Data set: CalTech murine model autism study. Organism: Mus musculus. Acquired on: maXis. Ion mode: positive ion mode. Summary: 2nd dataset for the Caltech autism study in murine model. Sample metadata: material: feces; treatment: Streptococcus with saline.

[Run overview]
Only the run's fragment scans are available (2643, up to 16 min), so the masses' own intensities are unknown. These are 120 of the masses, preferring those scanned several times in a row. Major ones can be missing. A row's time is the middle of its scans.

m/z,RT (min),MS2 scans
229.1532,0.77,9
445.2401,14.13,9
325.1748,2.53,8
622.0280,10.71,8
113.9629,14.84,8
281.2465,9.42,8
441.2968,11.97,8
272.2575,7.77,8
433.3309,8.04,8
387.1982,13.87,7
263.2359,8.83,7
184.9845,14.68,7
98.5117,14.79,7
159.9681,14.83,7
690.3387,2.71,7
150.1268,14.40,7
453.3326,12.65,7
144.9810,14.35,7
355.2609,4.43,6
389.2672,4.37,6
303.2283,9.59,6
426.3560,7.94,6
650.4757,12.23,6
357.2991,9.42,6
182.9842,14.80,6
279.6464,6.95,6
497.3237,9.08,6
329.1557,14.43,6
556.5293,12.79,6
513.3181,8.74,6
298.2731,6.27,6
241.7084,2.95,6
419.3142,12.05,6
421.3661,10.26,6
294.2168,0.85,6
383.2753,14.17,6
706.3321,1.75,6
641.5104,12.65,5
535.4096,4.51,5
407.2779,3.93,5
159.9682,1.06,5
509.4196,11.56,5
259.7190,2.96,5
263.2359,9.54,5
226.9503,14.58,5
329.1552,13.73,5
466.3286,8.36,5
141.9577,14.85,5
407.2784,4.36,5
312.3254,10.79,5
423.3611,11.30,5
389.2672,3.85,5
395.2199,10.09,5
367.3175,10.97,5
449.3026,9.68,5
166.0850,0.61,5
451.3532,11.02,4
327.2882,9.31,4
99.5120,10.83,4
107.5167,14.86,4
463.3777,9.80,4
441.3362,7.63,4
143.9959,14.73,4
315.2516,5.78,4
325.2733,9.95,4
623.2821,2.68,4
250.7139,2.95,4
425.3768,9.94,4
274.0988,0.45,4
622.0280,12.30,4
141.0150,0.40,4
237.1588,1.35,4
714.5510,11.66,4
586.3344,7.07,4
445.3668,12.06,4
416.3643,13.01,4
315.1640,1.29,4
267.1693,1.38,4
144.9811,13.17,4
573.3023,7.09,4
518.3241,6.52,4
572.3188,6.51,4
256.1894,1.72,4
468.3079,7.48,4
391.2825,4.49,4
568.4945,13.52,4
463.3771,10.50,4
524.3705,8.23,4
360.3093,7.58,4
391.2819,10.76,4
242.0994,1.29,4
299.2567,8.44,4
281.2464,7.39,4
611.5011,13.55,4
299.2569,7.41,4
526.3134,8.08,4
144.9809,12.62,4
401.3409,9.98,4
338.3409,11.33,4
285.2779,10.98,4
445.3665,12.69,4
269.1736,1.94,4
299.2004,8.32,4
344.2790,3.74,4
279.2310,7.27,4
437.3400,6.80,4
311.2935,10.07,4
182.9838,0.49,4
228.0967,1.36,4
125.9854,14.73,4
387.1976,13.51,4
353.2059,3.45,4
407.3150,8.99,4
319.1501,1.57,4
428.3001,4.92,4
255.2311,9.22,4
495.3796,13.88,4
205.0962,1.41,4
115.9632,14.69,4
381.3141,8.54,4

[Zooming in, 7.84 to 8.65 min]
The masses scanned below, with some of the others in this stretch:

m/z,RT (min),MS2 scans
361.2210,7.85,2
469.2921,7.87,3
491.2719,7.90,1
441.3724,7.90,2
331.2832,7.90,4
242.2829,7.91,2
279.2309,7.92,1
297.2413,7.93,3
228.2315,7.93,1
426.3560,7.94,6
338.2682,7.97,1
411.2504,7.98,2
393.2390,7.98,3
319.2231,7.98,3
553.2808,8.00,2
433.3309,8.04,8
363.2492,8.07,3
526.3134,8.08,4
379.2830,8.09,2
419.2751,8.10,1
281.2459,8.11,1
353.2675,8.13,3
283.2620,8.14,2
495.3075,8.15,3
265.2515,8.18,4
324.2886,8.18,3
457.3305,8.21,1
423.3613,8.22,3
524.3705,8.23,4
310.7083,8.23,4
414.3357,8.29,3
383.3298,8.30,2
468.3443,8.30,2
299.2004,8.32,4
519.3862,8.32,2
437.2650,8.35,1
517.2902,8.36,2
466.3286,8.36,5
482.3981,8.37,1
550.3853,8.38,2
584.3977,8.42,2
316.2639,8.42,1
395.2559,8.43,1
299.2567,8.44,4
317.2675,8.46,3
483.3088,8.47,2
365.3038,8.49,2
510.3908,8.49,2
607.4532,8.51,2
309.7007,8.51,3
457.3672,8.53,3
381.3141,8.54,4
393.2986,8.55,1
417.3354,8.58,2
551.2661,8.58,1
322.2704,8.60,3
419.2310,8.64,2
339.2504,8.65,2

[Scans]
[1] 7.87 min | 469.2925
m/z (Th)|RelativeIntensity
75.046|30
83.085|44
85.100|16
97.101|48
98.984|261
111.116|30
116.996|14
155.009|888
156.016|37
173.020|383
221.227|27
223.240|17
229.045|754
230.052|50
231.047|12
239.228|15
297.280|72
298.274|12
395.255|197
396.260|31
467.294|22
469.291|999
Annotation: [M+H]+ of LPG O-16:1, C22H45O8P.
Fragment ions:
  m/z 469.291 precursor
  m/z 395.255 C19H40O6P+
  m/z 229.045 C6H14O7P+
  m/z 173.020 C3H10O6P+
  m/z 155.009 C3H8O5P+
  m/z 98.984 H4O4P+
  m/z 97.101 C7H13+
  m/z 83.085 C6H11+

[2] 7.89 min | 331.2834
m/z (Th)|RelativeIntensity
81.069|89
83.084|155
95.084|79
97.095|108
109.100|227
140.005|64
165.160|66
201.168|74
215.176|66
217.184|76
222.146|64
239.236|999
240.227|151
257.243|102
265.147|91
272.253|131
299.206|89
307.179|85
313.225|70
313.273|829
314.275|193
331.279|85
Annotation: A weak lead: MG 16:0, C19H38O4, [M+H]+.
Fragment ions:
  m/z 331.279 precursor
  m/z 313.273 C19H37O3+
  m/z 239.236 C16H31O+
  m/z 109.100 C8H13+
  m/z 95.084 C7H11+
  m/z 81.069 C6H9+

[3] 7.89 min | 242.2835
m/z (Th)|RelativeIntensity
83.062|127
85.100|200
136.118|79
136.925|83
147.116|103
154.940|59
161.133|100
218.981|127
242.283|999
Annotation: The ion is C16H36N+.

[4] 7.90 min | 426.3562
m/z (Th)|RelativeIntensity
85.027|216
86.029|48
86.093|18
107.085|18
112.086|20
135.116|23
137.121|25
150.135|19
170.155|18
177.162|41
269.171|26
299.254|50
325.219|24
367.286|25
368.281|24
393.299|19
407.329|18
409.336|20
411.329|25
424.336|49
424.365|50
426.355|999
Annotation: The ion is C25H48NO4+. This scan alone may not settle the call.

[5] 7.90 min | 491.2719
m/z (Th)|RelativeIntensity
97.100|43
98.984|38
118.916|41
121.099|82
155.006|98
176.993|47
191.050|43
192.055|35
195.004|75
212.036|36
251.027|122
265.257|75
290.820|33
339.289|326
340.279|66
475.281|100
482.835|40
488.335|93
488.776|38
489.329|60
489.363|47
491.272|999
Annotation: Appears at about the same time as scan 1, and the two masses fit one molecule, C22H45O8P, as [M+H]+ there and [M+Na]+ here. So this ion is probably C22H45NaO8P+.

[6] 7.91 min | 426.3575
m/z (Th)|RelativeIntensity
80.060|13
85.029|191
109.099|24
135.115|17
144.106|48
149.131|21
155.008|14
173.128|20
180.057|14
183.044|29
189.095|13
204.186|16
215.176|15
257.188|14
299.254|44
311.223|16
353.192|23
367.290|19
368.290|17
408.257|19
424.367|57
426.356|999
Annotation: Ion formula probably C25H48NO4+.

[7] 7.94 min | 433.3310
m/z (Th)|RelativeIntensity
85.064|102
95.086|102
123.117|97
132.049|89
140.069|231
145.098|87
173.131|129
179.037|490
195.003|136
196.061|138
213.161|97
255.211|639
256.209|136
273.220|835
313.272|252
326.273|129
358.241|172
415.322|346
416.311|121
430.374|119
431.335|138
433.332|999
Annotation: Ion formula probably C27H45O4+.

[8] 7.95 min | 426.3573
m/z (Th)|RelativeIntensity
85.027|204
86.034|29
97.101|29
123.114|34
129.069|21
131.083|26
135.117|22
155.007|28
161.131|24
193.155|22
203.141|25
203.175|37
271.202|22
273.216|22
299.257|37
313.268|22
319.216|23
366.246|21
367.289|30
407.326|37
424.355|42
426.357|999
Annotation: Ion formula probably C25H48NO4+.

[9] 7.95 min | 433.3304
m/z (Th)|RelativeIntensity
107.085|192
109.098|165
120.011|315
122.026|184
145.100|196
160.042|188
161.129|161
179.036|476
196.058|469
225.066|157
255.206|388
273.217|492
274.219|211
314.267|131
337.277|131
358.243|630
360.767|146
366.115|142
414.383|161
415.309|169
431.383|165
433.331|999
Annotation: Ion formula probably C27H45O4+.

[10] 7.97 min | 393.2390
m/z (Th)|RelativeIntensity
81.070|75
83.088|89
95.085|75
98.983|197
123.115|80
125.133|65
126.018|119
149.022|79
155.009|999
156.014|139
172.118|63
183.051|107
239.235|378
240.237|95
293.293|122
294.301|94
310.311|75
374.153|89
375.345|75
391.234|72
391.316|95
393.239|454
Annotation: Likely formula C19H37O6P ([M+H]+, ion C19H38O6P+).
Fragment ions:
  m/z 393.239 precursor
  m/z 239.235 C16H31O+
  m/z 155.009 C3H8O5P+
  m/z 149.022 C8H5O3+
  m/z 98.983 H4O4P+
  m/z 95.085 C7H11+
  m/z 81.070 C6H9+
Structure candidates for C19H37O6P [M+H]+, most likely first:
  CPA(16:0/0:0), CCCCCCCCCCCCCCCC(=O)OCC1COP(=O)(O)O1: 37%
  none of these: 63%

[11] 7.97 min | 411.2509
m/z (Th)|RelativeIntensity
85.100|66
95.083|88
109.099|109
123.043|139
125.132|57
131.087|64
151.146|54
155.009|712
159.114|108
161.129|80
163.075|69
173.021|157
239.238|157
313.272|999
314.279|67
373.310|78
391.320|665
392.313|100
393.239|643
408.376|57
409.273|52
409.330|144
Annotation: Likely the lipid LPA 16:0 (C19H39O7P, [M+H]+).
Fragment ions:
  m/z 393.239 C19H38O6P+
  m/z 313.272 C19H37O3+
  m/z 173.021 C3H10O6P+
  m/z 163.075 C10H11O2+
  m/z 155.009 C3H8O5P+
  m/z 125.132 C9H17+
  m/z 123.043 C7H7O2+
  m/z 85.100 C6H13+

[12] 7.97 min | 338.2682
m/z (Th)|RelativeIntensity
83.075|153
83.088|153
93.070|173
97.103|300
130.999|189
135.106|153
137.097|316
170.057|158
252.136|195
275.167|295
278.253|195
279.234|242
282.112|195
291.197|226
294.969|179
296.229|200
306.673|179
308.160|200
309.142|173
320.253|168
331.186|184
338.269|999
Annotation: Ion formula probably C20H36NO3+.

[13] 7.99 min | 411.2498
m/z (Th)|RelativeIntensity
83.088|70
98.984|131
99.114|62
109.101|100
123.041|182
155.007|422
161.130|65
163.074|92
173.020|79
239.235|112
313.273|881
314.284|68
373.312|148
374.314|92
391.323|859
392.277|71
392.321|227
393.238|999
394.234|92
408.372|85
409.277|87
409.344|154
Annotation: Ion formula probably C19H40O7P+. This ion alone may not settle the call.
Fragment ions:
  m/z 393.238 C19H38O6P+
  m/z 313.273 C19H37O3+
  m/z 239.235 C16H31O+
  m/z 173.020 C3H10O6P+
  m/z 163.074 C10H11O2+
  m/z 109.101 C8H13+
  m/z 98.984 H4O4P+

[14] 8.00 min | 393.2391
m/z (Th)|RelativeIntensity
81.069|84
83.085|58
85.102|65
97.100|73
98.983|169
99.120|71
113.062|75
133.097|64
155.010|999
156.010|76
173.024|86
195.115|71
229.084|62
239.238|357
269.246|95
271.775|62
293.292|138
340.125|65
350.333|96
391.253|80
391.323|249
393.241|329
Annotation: Appears at about the same time as scan 11, and the two masses fit one molecule, C19H39O7P, as [M+H]+ there and [M+H-H2O]+ here. So this ion is probably C19H38O6P+.
Fragment ions:
  m/z 393.241 precursor
  m/z 269.246 C17H33O2+
  m/z 195.115 C15H15+
  m/z 155.010 C3H8O5P+
  m/z 98.983 H4O4P+
  m/z 97.100 C7H13+
  m/z 85.102 C6H13+
  m/z 83.085 C6H11+
  m/z 81.069 C6H9+

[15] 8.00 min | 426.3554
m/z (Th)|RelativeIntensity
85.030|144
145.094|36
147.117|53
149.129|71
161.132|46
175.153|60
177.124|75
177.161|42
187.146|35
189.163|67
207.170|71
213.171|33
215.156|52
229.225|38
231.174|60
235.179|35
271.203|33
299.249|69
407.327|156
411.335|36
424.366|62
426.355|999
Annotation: Ion formula probably C25H48NO4+. This scan alone may not settle the call.

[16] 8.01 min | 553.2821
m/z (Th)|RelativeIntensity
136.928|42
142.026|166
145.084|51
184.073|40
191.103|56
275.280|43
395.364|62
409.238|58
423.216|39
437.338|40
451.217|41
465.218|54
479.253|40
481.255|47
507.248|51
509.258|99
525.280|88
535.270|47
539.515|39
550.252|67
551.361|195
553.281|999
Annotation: Precursor loses H2O to 535.270.

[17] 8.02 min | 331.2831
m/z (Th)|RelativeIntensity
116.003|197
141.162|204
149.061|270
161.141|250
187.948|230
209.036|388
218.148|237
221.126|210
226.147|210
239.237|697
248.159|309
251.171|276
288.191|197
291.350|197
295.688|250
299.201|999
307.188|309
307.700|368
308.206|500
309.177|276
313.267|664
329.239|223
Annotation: Ion formula probably C19H39O4+. This scan alone may not settle the call. Some main peaks are unassigned, so the spectrum may be mixed.

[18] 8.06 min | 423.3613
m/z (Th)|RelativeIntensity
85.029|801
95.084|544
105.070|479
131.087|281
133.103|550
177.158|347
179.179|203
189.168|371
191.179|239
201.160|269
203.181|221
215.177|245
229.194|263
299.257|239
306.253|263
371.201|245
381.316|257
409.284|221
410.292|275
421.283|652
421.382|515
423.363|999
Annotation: By mass alone: 105.070 C8H9+, 95.084 C7H11+, 85.029 C4H5O2+.

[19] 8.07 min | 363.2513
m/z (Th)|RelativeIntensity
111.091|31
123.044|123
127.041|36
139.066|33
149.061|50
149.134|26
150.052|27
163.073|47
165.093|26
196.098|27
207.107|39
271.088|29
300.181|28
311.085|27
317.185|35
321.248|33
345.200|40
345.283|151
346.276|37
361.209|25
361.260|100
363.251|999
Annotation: Ion formula probably C22H35O4+.

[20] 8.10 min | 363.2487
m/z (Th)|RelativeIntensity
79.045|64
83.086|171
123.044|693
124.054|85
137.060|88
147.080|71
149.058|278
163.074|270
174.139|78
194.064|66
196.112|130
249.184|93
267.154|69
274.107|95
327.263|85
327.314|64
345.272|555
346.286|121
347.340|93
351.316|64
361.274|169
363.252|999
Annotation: By mass alone: 137.060 C8H9O2+, 123.044 C7H7O2+, 83.086 C6H11+.

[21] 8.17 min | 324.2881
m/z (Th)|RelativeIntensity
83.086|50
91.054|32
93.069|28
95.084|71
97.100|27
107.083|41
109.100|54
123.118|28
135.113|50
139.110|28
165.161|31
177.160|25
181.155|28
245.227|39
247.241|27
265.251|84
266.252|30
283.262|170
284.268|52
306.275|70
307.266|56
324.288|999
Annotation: The ion is C20H38NO2+.
Fragment ions:
  m/z 324.288 precursor
  m/z 283.262 C18H35O2+
  m/z 265.251 C18H33O+
  m/z 247.241 C18H31+
  m/z 245.227 C18H29+
  m/z 139.110 C9H15O+
  m/z 109.100 C8H13+
  m/z 97.100 C7H13+
  m/z 95.084 C7H11+
  m/z 93.069 C7H9+
  m/z 91.054 C7H7+
  m/z 83.086 C6H11+

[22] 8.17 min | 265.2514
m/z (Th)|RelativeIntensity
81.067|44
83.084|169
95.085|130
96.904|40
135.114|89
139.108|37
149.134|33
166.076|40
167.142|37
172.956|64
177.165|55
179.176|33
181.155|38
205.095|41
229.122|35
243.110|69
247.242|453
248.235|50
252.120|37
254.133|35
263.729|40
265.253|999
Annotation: The ion is C18H33O+. May be an in-source fragment.
Fragment ions:
  m/z 265.253 precursor
  m/z 247.242 C18H31+
  m/z 167.142 C11H19O+
  m/z 95.085 C7H11+
  m/z 83.084 C6H11+

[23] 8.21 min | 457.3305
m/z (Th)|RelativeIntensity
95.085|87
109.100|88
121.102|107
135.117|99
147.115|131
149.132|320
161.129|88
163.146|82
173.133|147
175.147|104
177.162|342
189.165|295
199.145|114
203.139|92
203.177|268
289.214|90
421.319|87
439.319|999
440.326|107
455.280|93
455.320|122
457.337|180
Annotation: The ion is C29H45O4+.
Fragment ions:
  m/z 440.326 C29H44O3+•
  m/z 439.319 C29H43O3+
  m/z 289.214 C19H29O2+
  m/z 203.177 C15H23+
  m/z 175.147 C13H19+
  m/z 149.132 C11H17+
  m/z 135.117 C10H15+
  m/z 109.100 C8H13+
  m/z 95.085 C7H11+

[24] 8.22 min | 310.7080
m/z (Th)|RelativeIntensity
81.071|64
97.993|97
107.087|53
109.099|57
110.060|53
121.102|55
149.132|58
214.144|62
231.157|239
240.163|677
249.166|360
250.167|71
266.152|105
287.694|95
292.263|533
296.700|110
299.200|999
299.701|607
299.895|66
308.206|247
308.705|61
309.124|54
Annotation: By mass alone: 110.060 C6H8NO+.

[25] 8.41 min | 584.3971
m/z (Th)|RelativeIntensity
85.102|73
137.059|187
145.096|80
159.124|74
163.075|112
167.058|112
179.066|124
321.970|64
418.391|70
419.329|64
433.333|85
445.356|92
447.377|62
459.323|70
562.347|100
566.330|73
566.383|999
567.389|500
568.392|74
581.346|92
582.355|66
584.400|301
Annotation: Precursor loses H2O to 566.383. By mass alone: 145.096 C6H13N2O2+.

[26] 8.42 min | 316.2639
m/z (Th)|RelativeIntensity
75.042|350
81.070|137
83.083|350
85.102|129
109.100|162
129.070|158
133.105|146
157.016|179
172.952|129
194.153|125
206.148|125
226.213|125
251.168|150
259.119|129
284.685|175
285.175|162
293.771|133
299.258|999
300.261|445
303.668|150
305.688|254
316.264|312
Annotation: By mass alone: 129.070 C10H9+, 109.100 C8H13+, 81.070 C6H9+.

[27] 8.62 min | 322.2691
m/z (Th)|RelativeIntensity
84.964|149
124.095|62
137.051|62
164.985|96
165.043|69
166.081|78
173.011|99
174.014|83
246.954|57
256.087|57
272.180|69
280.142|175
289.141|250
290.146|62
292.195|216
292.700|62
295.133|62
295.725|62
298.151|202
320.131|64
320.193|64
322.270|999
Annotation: Ion formula probably C18H37NNaO2+. This ion alone may not settle the call.

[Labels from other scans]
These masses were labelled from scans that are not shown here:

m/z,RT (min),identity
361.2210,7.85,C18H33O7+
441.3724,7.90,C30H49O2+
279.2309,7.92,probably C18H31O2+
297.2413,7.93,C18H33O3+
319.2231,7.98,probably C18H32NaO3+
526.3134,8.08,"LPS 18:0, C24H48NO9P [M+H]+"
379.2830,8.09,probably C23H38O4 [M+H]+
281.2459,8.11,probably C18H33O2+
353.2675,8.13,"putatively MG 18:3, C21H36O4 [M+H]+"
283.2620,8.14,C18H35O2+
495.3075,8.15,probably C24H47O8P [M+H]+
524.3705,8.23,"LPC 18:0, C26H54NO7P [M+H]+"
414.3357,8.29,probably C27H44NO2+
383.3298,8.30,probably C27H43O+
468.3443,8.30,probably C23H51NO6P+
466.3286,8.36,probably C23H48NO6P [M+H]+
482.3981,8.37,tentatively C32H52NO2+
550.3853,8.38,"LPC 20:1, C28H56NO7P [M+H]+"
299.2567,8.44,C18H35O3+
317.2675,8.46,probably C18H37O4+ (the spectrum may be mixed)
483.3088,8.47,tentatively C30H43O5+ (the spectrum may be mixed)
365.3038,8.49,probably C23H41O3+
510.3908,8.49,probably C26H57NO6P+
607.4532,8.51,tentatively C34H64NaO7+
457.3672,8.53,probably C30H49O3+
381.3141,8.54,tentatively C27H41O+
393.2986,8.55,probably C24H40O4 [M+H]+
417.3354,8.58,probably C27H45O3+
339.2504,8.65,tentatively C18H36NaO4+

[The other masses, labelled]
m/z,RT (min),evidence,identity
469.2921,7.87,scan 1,"LPG O-16:1, C22H45O8P [M+H]+"
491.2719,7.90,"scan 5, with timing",probably [M+Na]+ of the molecule that gives 469.2921 (LPG O-16:1)
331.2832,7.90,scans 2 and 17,"tentatively MG 16:0, C19H38O4 [M+H]+"
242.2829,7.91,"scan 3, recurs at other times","probably C16H36N+ (perhaps background, or a peak's tail)"
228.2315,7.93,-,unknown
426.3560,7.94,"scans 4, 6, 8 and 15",probably C25H48NO4+
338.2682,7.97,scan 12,tentatively C20H36NO3+
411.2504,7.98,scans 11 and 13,"likely LPA 16:0, C19H39O7P [M+H]+"
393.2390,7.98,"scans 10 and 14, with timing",probably [M+H-H2O]+ of the molecule that gives 411.2504 (likely LPA 16:0)
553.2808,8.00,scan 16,unknown
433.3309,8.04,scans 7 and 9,tentatively C27H45O4+
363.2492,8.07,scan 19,tentatively C22H35O4+
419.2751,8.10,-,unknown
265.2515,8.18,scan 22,C18H33O+
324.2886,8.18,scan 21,C20H38NO2+
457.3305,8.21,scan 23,C29H45O4+
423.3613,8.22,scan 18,unknown
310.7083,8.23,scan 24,unknown
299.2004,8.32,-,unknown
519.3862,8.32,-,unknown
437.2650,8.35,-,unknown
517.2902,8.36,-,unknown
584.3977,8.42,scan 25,unknown
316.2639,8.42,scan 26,unknown
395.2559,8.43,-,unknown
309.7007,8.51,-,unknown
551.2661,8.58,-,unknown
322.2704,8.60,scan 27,tentatively C18H37NNaO2+
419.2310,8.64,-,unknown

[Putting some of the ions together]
- At 7.87 min, 2 masses probably come from one molecule, LPG O-16:1 (C22H45O8P): 469.2921 [M+H]+ and 491.2719 [M+Na]+.
- At 7.98 min, 2 masses probably come from one molecule, likely LPA 16:0 (C19H39O7P): 411.2504 [M+H]+ and 393.2390 [M+H-H2O]+.